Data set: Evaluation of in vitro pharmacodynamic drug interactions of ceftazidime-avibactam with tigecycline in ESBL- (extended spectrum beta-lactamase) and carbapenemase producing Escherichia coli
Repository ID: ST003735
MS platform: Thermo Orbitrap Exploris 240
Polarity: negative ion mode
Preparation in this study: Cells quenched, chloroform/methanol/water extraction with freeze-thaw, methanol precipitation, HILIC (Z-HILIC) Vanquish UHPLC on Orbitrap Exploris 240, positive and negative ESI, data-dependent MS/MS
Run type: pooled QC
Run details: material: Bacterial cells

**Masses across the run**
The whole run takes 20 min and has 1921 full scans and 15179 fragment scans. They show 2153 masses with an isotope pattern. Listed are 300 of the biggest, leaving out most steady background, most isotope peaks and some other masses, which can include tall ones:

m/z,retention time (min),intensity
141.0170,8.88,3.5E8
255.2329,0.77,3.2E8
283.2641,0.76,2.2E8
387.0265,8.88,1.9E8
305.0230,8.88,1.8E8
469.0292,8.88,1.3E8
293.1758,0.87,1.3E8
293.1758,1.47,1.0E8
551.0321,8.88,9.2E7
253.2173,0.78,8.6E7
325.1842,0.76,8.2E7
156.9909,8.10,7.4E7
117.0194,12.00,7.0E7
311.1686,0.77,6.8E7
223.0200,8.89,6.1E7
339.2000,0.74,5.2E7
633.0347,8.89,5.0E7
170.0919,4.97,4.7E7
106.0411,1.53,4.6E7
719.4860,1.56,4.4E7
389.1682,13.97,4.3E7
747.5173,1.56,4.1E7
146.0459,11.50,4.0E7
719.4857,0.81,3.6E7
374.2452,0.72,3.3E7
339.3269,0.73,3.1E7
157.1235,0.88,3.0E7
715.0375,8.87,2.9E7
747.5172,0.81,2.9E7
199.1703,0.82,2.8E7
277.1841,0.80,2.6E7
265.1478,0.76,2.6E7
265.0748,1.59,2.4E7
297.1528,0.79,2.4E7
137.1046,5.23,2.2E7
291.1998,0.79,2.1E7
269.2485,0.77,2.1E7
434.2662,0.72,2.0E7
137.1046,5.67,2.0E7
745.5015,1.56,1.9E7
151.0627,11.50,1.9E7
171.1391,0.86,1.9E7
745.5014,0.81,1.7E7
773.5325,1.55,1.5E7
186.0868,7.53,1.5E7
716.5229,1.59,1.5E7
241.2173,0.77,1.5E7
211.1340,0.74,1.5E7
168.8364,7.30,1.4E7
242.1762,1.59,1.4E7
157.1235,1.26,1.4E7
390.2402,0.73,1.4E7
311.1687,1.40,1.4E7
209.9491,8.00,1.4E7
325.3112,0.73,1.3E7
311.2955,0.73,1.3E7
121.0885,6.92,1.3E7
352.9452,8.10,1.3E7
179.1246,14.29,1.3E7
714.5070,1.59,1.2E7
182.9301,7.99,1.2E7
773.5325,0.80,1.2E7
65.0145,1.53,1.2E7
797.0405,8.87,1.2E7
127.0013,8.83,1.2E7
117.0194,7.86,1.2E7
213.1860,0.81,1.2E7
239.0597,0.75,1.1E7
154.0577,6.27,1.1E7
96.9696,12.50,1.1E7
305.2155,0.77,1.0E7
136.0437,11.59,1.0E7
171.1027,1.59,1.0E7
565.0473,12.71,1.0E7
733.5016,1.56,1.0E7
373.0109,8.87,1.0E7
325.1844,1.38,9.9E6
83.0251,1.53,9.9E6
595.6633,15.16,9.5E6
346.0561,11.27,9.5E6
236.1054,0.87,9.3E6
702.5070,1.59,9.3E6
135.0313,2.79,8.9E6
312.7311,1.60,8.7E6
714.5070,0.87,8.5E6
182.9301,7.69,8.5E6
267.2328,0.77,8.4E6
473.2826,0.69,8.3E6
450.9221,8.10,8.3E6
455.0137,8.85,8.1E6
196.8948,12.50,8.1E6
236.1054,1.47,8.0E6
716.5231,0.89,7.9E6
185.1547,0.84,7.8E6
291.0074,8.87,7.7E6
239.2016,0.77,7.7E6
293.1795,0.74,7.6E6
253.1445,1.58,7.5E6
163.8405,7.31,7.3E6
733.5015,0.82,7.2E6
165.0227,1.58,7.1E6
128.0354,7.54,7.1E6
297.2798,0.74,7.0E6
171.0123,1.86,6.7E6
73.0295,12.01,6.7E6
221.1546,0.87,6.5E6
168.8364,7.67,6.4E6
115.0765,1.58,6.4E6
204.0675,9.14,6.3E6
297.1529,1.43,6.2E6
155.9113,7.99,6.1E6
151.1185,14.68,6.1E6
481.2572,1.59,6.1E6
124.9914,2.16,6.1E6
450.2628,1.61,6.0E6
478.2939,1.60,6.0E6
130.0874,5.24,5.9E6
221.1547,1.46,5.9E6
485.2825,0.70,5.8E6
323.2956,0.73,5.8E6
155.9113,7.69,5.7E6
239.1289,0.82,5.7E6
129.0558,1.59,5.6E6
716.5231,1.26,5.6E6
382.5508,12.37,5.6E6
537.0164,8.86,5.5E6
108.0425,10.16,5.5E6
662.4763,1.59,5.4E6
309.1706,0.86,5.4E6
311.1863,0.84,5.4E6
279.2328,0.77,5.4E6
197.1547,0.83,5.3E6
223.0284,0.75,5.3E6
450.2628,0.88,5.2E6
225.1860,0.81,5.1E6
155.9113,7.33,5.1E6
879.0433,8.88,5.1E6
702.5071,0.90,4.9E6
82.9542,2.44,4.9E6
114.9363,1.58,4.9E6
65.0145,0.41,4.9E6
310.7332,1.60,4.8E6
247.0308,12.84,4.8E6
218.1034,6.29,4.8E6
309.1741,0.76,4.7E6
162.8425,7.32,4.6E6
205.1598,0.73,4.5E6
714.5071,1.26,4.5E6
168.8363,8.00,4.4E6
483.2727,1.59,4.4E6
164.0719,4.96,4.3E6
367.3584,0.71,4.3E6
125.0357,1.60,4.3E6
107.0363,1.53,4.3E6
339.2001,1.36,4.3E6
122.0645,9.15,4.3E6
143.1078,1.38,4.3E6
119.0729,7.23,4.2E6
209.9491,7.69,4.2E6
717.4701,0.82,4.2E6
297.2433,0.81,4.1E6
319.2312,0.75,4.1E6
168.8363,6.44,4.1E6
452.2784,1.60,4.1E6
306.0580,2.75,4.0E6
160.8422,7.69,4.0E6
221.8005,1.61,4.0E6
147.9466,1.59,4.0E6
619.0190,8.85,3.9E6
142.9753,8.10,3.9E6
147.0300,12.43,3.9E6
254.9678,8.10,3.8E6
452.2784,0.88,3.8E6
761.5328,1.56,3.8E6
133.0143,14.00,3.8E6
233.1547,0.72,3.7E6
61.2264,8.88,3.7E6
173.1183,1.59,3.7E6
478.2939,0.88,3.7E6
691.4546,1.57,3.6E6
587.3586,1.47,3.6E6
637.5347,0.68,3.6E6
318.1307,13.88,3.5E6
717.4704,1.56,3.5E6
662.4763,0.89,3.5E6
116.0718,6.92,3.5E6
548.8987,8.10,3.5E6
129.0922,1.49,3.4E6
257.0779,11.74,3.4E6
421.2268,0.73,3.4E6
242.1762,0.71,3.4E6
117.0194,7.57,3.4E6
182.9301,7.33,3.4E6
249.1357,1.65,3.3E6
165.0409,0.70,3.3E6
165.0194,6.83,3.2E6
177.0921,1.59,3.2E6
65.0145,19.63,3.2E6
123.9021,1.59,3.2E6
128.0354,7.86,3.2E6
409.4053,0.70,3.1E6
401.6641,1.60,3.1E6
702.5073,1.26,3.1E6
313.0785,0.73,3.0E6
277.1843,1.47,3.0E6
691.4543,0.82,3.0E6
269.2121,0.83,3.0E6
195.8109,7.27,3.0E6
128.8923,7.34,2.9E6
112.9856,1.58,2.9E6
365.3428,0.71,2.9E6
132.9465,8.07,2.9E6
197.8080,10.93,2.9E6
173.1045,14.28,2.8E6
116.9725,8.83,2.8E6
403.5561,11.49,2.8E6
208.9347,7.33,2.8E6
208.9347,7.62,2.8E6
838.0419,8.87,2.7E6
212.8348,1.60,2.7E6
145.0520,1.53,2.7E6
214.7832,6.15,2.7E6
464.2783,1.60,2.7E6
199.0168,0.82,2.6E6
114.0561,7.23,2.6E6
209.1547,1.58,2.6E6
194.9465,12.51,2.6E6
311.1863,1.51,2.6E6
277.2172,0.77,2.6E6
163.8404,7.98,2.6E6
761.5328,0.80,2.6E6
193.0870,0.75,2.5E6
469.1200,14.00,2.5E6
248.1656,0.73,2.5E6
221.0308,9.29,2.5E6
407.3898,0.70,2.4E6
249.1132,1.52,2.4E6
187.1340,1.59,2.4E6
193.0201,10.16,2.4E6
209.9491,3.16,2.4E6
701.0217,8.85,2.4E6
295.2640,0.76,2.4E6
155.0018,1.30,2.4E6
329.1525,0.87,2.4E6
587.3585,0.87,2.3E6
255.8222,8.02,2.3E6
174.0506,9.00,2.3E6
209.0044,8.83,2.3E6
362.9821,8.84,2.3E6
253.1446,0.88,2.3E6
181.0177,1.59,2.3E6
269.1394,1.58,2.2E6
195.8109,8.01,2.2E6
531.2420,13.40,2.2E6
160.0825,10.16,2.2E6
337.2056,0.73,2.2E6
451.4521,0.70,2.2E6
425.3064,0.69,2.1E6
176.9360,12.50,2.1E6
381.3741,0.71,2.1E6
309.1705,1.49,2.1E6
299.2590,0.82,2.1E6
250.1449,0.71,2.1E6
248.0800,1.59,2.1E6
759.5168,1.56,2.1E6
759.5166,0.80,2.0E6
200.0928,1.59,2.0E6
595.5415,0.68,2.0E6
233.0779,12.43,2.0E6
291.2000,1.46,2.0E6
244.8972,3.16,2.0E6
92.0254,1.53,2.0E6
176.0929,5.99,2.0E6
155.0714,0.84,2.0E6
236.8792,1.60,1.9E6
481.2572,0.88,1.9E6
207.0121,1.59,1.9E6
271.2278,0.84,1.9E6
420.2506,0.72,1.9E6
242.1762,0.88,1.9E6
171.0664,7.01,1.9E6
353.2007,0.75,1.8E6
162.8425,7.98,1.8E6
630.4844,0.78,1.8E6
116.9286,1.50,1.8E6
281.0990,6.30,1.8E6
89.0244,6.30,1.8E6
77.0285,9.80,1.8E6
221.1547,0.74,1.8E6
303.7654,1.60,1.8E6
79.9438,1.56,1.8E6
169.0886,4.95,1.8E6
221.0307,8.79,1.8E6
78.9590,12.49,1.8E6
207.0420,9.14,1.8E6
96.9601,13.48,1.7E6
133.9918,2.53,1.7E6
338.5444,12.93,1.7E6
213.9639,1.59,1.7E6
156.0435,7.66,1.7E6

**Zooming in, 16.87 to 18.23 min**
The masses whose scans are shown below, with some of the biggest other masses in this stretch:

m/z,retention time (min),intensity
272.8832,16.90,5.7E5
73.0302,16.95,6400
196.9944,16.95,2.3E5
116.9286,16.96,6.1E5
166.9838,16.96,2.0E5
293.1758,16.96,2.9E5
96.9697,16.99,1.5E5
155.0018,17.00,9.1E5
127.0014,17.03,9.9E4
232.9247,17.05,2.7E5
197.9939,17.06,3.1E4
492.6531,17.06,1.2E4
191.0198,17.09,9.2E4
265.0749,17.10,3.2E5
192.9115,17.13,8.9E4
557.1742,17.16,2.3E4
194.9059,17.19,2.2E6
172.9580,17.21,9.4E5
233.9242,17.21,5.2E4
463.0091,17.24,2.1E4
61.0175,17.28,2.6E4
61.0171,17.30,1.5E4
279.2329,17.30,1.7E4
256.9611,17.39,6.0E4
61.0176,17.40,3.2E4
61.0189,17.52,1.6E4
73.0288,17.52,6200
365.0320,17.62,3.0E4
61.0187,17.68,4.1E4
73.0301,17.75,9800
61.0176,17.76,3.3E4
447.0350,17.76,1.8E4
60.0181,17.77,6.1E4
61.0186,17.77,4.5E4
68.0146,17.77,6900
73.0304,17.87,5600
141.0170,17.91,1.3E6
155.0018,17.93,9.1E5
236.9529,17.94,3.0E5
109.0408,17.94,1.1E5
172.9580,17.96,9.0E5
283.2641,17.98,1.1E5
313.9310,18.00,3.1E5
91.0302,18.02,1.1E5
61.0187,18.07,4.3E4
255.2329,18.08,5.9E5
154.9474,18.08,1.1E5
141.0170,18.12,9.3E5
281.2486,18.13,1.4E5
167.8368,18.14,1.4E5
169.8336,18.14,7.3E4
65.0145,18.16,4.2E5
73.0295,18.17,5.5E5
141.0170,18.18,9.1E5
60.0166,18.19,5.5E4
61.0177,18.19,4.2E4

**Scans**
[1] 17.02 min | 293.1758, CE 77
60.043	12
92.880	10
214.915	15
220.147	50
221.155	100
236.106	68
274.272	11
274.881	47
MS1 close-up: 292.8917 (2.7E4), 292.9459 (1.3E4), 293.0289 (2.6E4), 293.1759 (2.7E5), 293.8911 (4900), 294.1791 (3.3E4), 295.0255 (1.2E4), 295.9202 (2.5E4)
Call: Candidate ion formulas, none certain: C17H25O4- 0.82. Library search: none.

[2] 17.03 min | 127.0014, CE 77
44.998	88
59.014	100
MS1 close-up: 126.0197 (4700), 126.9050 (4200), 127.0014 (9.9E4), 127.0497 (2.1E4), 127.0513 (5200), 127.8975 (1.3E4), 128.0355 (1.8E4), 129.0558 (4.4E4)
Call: Probably not a sample metabolite as such: salt cluster ion, C3H4O4Na-.

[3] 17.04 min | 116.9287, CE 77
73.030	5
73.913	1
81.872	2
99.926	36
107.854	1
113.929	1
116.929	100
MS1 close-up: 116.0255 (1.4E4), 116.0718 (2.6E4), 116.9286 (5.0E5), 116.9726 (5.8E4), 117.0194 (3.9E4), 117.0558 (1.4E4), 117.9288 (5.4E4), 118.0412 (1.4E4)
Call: Likely inorganic or metal-containing ion.

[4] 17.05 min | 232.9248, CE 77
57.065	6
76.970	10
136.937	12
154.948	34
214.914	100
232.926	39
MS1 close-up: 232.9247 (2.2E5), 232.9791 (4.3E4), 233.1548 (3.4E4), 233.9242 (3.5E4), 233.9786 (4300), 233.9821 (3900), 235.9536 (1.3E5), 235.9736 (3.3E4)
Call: Likely inorganic or metal-containing ion.

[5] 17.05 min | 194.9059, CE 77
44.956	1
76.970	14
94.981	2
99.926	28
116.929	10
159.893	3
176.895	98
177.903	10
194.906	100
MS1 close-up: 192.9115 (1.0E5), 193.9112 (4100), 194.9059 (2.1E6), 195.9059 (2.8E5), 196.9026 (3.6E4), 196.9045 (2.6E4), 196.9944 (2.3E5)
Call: Likely inorganic or metal-containing ion.

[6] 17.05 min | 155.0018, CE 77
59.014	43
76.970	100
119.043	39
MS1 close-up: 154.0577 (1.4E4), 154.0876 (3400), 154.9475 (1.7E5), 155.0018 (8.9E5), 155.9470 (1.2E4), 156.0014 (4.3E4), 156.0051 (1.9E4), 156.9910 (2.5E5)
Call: Tentative composition C3H7O5S-.
Ranked candidates:
  methyl hydroxymethanesulfinate, COS(=O)CO as [M+HCOO]- 13%
  hydroxymethylsulfinylmethanol, O=S(CO)CO as [M+HCOO]- 5%
  1,2,3-trihydroxypropane-1-sulfinic acid, O=S(O)C(O)C(O)CO as [M-H]- 3%
  not listed 79%

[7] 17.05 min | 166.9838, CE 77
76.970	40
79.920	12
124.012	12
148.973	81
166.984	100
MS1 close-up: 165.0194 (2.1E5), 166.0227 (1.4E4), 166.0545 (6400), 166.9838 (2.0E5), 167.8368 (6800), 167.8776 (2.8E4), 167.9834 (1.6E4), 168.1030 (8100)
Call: Likely inorganic or metal-containing ion.

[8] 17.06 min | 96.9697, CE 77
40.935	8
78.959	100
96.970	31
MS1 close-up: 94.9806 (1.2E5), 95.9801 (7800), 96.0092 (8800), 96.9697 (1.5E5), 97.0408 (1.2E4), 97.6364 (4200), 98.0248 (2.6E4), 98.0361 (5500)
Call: Losses from the precursor: H2O to 78.959. Tentative composition CH2ClO3-. A better scan would help confirm this.
Ranked candidates for CH3ClO3 [M-H]-:
  chloromethanetriol, OC(O)(O)Cl 27%
  not listed 73%

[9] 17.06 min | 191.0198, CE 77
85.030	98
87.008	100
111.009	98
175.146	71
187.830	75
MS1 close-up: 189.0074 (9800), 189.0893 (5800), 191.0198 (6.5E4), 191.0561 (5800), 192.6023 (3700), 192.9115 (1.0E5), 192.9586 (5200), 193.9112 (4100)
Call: Tentatively Citric acid, O=C(O)CC(O)(CC(=O)O)C(=O)O or a related isomer (C6H8O7, [M-H]-).
Ranked candidates for C6H8O7 [M-H]-:
  Citric acid, O=C(O)CC(O)(CC(=O)O)C(=O)O 48%
  2-(dioxiran-3-ylmethyl)-2-hydroxybutanedioic acid, O=C(O)CC(O)(CC1OO1)C(=O)O 10%
  Glucaro-1,4-lactone, O=C1OC(C(O)C(=O)O)C(O)C1O 4%
  not listed 38%

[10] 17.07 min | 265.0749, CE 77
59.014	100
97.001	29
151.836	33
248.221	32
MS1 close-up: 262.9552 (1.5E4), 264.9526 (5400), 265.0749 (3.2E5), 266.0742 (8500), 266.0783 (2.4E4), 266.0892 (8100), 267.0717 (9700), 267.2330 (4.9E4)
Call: Tentative composition C10H17O6S-. A better scan would help confirm this.

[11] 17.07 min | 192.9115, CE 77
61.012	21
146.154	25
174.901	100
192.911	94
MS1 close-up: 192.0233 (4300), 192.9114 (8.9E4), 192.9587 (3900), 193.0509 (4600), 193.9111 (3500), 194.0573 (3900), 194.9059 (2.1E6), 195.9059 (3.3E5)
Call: Likely inorganic or metal-containing ion. A better scan would help confirm this.

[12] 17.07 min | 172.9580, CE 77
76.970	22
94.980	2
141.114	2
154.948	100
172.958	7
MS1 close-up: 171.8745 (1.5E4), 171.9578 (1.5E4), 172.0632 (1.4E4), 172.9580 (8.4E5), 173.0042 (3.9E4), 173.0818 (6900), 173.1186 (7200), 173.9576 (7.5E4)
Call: Likely inorganic or metal-containing ion.

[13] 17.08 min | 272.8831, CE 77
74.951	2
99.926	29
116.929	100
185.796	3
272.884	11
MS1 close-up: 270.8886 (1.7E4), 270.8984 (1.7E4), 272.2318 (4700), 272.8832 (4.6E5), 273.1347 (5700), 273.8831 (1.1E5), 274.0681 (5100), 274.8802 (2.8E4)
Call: Likely inorganic or metal-containing ion. A better scan would help confirm this.

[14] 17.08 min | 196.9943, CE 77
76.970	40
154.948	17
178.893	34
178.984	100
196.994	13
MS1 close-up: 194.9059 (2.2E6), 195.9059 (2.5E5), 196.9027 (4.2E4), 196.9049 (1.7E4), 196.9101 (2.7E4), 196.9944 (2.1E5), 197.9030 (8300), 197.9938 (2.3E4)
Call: Likely inorganic or metal-containing ion.

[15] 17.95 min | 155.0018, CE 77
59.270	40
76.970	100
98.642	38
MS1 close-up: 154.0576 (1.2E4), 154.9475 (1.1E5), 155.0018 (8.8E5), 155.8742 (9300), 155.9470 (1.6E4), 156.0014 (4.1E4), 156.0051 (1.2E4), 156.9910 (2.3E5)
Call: Composition C3H7O5S-; not identified further. A better scan would help confirm this.
Ranked candidates for C3H8O5S [M-H]-:
  methyl 2,2-dihydroxyethanesulfonate, COS(=O)(=O)CC(O)O 8%
  LLQ, O=S(=O)(O)CC(O)CO 3%
  not listed 89%

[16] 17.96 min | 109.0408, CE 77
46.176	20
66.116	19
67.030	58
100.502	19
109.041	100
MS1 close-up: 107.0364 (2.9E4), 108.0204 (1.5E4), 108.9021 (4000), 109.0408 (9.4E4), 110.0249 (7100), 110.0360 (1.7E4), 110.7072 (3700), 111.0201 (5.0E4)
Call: Losses from the precursor: C2H2O to 67.030. Likely formula C5H6N2O ([M-H]-, ion C5H5N2O-). A better scan would help confirm this.
Ranked candidates for C5H6N2O [M-H]-:
  1-Acetylimidazole, CC(=O)n1ccnc1 32%
  N-[(Z)-2-cyanoethenyl]acetamide, CC(=O)NC=CC#N 3%
  not listed 65%

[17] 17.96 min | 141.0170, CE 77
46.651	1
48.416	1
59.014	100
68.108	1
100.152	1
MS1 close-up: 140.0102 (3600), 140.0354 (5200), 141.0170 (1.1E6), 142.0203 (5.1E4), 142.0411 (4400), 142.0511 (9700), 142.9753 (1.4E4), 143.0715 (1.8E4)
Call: Tentative composition C4H6NaO4-. This ion alone may not settle the call.

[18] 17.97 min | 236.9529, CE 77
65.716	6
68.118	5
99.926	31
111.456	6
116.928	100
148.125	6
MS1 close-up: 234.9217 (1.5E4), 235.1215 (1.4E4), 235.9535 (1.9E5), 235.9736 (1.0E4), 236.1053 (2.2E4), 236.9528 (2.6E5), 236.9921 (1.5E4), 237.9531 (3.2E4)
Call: Likely inorganic or metal-containing ion. A better scan would help confirm this.

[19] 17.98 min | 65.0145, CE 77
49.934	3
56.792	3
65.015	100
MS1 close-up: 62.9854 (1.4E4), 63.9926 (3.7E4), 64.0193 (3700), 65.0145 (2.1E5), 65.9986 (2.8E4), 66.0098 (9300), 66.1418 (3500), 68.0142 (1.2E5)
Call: Composition C3HN2-; not identified further. A better scan would help confirm this.

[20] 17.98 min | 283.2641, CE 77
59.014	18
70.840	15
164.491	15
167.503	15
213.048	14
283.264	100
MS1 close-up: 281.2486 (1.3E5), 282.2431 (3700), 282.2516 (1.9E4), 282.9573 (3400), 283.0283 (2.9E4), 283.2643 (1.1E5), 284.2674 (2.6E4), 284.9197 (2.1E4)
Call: Composition C18H35O2-; not identified further. A better scan would help confirm this.

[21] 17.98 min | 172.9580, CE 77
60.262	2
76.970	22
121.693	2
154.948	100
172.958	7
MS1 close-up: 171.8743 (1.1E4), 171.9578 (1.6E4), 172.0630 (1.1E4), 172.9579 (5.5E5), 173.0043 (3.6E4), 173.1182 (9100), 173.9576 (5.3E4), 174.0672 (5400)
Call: Losses from the precursor: H2O to 154.948. Tentative composition C2H5O5S2-. A better scan would help confirm this.

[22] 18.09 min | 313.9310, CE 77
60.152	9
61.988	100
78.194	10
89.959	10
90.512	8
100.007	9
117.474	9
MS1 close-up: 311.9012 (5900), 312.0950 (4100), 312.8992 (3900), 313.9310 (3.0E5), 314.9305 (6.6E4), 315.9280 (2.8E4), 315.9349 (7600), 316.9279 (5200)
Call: Likely inorganic or metal-containing ion. A better scan would help confirm this.

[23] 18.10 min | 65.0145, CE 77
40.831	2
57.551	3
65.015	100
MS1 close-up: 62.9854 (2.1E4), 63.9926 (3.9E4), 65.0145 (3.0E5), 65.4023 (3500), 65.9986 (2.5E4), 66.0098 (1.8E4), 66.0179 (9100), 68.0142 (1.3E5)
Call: Tentative composition C3HN2-. A better scan would help confirm this.

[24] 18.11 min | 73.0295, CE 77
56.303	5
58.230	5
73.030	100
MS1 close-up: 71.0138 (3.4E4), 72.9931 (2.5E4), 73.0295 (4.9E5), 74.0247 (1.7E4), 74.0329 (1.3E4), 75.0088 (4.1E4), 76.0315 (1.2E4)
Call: Composition C3H5O2-; not identified further. A better scan would help confirm this.

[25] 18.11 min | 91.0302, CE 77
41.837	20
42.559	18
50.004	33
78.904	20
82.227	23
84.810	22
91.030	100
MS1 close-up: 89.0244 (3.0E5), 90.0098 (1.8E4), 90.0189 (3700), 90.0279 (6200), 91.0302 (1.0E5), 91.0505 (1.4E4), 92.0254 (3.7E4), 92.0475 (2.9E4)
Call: Composition C5H3N2-; not identified further. A better scan would help confirm this.

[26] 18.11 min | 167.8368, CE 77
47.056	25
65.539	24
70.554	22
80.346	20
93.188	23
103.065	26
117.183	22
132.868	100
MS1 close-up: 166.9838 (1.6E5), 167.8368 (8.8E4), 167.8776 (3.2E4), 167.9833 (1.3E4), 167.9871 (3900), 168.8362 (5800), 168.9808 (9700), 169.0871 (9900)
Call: Likely inorganic or metal-containing ion. A better scan would help confirm this.

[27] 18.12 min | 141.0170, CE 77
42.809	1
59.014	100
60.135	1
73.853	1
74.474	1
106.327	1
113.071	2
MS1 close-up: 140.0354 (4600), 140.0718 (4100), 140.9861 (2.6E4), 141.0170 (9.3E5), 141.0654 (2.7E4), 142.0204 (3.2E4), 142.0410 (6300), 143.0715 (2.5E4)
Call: Tentative composition C4H6NaO4-. This ion alone may not settle the call.

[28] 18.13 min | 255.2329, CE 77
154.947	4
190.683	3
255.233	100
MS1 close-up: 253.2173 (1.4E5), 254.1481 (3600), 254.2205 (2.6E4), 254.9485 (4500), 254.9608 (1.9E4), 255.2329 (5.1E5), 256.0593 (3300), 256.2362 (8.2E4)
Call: Composition C16H31O2-; not identified further. A better scan would help confirm this.

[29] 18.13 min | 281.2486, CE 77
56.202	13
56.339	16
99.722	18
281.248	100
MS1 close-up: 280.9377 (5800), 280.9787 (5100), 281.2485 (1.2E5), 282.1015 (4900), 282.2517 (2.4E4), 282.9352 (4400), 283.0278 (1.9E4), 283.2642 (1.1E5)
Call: Composition C18H33O2-; not identified further. A better scan would help confirm this.

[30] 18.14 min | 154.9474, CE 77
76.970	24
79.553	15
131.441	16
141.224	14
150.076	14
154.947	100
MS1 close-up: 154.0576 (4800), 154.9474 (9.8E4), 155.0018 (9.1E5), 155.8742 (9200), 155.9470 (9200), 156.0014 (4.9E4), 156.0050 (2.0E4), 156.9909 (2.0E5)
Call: Tentative composition C2H3O4S2-. A better scan would help confirm this. The spectrum may be mixed.

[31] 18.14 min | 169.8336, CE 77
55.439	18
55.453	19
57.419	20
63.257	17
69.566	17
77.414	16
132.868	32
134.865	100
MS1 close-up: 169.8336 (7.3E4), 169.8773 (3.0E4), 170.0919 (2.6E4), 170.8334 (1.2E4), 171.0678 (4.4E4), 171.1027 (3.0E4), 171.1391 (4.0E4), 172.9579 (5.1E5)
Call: Likely inorganic or metal-containing ion. A better scan would help confirm this.

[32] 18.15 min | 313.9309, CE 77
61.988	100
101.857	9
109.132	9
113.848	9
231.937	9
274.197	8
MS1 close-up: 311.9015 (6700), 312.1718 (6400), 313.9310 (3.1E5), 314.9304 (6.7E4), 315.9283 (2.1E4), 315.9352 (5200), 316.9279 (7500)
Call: Likely inorganic or metal-containing ion. A better scan would help confirm this.

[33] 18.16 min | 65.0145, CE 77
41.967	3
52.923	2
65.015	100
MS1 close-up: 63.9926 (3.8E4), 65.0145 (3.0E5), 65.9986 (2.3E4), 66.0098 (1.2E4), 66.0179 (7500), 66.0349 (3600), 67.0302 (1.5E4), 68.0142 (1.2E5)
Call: Composition C3HN2-; not identified further. A better scan would help confirm this.

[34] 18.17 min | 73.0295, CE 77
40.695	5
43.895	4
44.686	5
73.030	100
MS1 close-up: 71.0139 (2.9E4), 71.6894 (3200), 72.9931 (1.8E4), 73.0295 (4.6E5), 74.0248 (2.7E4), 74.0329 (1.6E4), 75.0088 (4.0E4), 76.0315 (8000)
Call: Tentative composition C3H5O2-. A better scan would help confirm this.

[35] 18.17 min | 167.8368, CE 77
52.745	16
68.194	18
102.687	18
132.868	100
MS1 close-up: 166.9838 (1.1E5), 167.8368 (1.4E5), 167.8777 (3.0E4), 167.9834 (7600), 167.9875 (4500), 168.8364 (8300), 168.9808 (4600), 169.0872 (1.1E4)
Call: Likely inorganic or metal-containing ion. A better scan would help confirm this.

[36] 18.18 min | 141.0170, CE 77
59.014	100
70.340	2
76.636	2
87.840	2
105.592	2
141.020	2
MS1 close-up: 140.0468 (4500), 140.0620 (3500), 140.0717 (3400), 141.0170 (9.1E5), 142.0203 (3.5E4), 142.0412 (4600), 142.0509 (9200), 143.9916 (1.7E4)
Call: Tentative composition C4H6NaO4-. This ion alone may not settle the call.

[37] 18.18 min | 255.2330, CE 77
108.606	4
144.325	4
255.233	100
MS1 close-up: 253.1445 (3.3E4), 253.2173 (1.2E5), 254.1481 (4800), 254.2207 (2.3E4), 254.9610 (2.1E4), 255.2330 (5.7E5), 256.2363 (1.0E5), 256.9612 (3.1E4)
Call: Composition C16H31O2-; not identified further. A better scan would help confirm this.

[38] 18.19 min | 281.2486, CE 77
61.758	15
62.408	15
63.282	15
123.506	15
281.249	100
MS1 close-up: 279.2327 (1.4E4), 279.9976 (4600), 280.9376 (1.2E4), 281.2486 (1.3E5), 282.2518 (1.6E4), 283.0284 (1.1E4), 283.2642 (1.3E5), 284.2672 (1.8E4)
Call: Composition C18H33O2-; not identified further. A better scan would help confirm this.

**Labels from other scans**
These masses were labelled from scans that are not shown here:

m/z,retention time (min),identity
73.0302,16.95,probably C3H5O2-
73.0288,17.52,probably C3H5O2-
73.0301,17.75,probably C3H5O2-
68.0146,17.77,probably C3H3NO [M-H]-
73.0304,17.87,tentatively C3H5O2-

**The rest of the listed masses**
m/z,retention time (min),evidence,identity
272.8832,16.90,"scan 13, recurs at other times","probably an inorganic or metal-containing ion (perhaps background, or a peak's tail)"
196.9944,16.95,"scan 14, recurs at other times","probably an inorganic or metal-containing ion (perhaps background, or a peak's tail)"
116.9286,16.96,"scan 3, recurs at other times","probably an inorganic or metal-containing ion (perhaps background, or a peak's tail)"
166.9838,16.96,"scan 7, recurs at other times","probably an inorganic or metal-containing ion (perhaps background, or a peak's tail)"
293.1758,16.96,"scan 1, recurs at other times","unassigned (perhaps background, or a peak's tail)"
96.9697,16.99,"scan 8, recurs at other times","tentatively CH2ClO3- (perhaps background, or a peak's tail)"
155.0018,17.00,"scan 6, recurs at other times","tentatively C3H7O5S- (perhaps background, or a peak's tail)"
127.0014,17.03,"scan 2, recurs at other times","probably a salt cluster ion (perhaps background, or a peak's tail)"
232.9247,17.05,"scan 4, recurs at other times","probably an inorganic or metal-containing ion (perhaps background, or a peak's tail)"
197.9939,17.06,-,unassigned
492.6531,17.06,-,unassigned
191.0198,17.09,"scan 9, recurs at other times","tentatively Citric acid or an isomer, C6H8O7 [M-H]- (perhaps background, or a peak's tail)"
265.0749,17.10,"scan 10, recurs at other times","tentatively C10H17O6S- (perhaps background, or a peak's tail)"
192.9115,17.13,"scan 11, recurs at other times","probably an inorganic or metal-containing ion (perhaps background, or a peak's tail)"
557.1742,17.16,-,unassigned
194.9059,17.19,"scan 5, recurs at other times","probably an inorganic or metal-containing ion (perhaps background, or a peak's tail)"
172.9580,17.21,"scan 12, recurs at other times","probably an inorganic or metal-containing ion (perhaps background, or a peak's tail)"
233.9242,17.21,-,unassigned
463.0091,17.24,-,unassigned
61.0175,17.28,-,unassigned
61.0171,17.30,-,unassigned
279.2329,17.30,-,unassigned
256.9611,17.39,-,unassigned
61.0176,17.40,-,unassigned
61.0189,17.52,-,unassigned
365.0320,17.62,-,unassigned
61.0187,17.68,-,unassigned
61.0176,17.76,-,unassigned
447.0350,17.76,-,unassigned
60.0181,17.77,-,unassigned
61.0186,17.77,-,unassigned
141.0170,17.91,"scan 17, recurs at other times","tentatively C4H6NaO4- (perhaps background, or a peak's tail)"
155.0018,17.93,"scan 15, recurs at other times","probably C3H7O5S- (perhaps background, or a peak's tail)"
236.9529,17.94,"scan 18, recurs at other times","probably an inorganic or metal-containing ion (perhaps background, or a peak's tail)"
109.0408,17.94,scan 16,probably C5H6N2O [M-H]-
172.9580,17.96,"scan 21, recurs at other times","tentatively C2H5O5S2- (perhaps background, or a peak's tail)"
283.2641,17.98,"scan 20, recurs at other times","probably C18H35O2- (perhaps background, or a peak's tail)"
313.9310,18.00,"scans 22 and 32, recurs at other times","probably an inorganic or metal-containing ion (perhaps background, or a peak's tail)"
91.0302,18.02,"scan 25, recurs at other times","probably C5H3N2- (perhaps background, or a peak's tail)"
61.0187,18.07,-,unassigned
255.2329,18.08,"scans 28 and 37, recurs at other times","probably C16H31O2- (perhaps background, or a peak's tail)"
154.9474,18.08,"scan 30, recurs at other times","tentatively C2H3O4S2- (the spectrum may be mixed) (perhaps background, or a peak's tail)"
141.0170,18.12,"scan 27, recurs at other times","tentatively C4H6NaO4- (perhaps background, or a peak's tail)"
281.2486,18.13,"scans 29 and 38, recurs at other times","probably C18H33O2- (perhaps background, or a peak's tail)"
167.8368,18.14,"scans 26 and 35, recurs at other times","probably an inorganic or metal-containing ion (perhaps background, or a peak's tail)"
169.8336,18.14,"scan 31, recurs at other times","probably an inorganic or metal-containing ion (perhaps background, or a peak's tail)"
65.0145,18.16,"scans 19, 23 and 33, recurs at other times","probably C3HN2- (perhaps background, or a peak's tail)"
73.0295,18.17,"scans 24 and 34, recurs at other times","probably C3H5O2- (perhaps background, or a peak's tail)"
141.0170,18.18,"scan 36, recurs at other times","tentatively C4H6NaO4- (perhaps background, or a peak's tail)"
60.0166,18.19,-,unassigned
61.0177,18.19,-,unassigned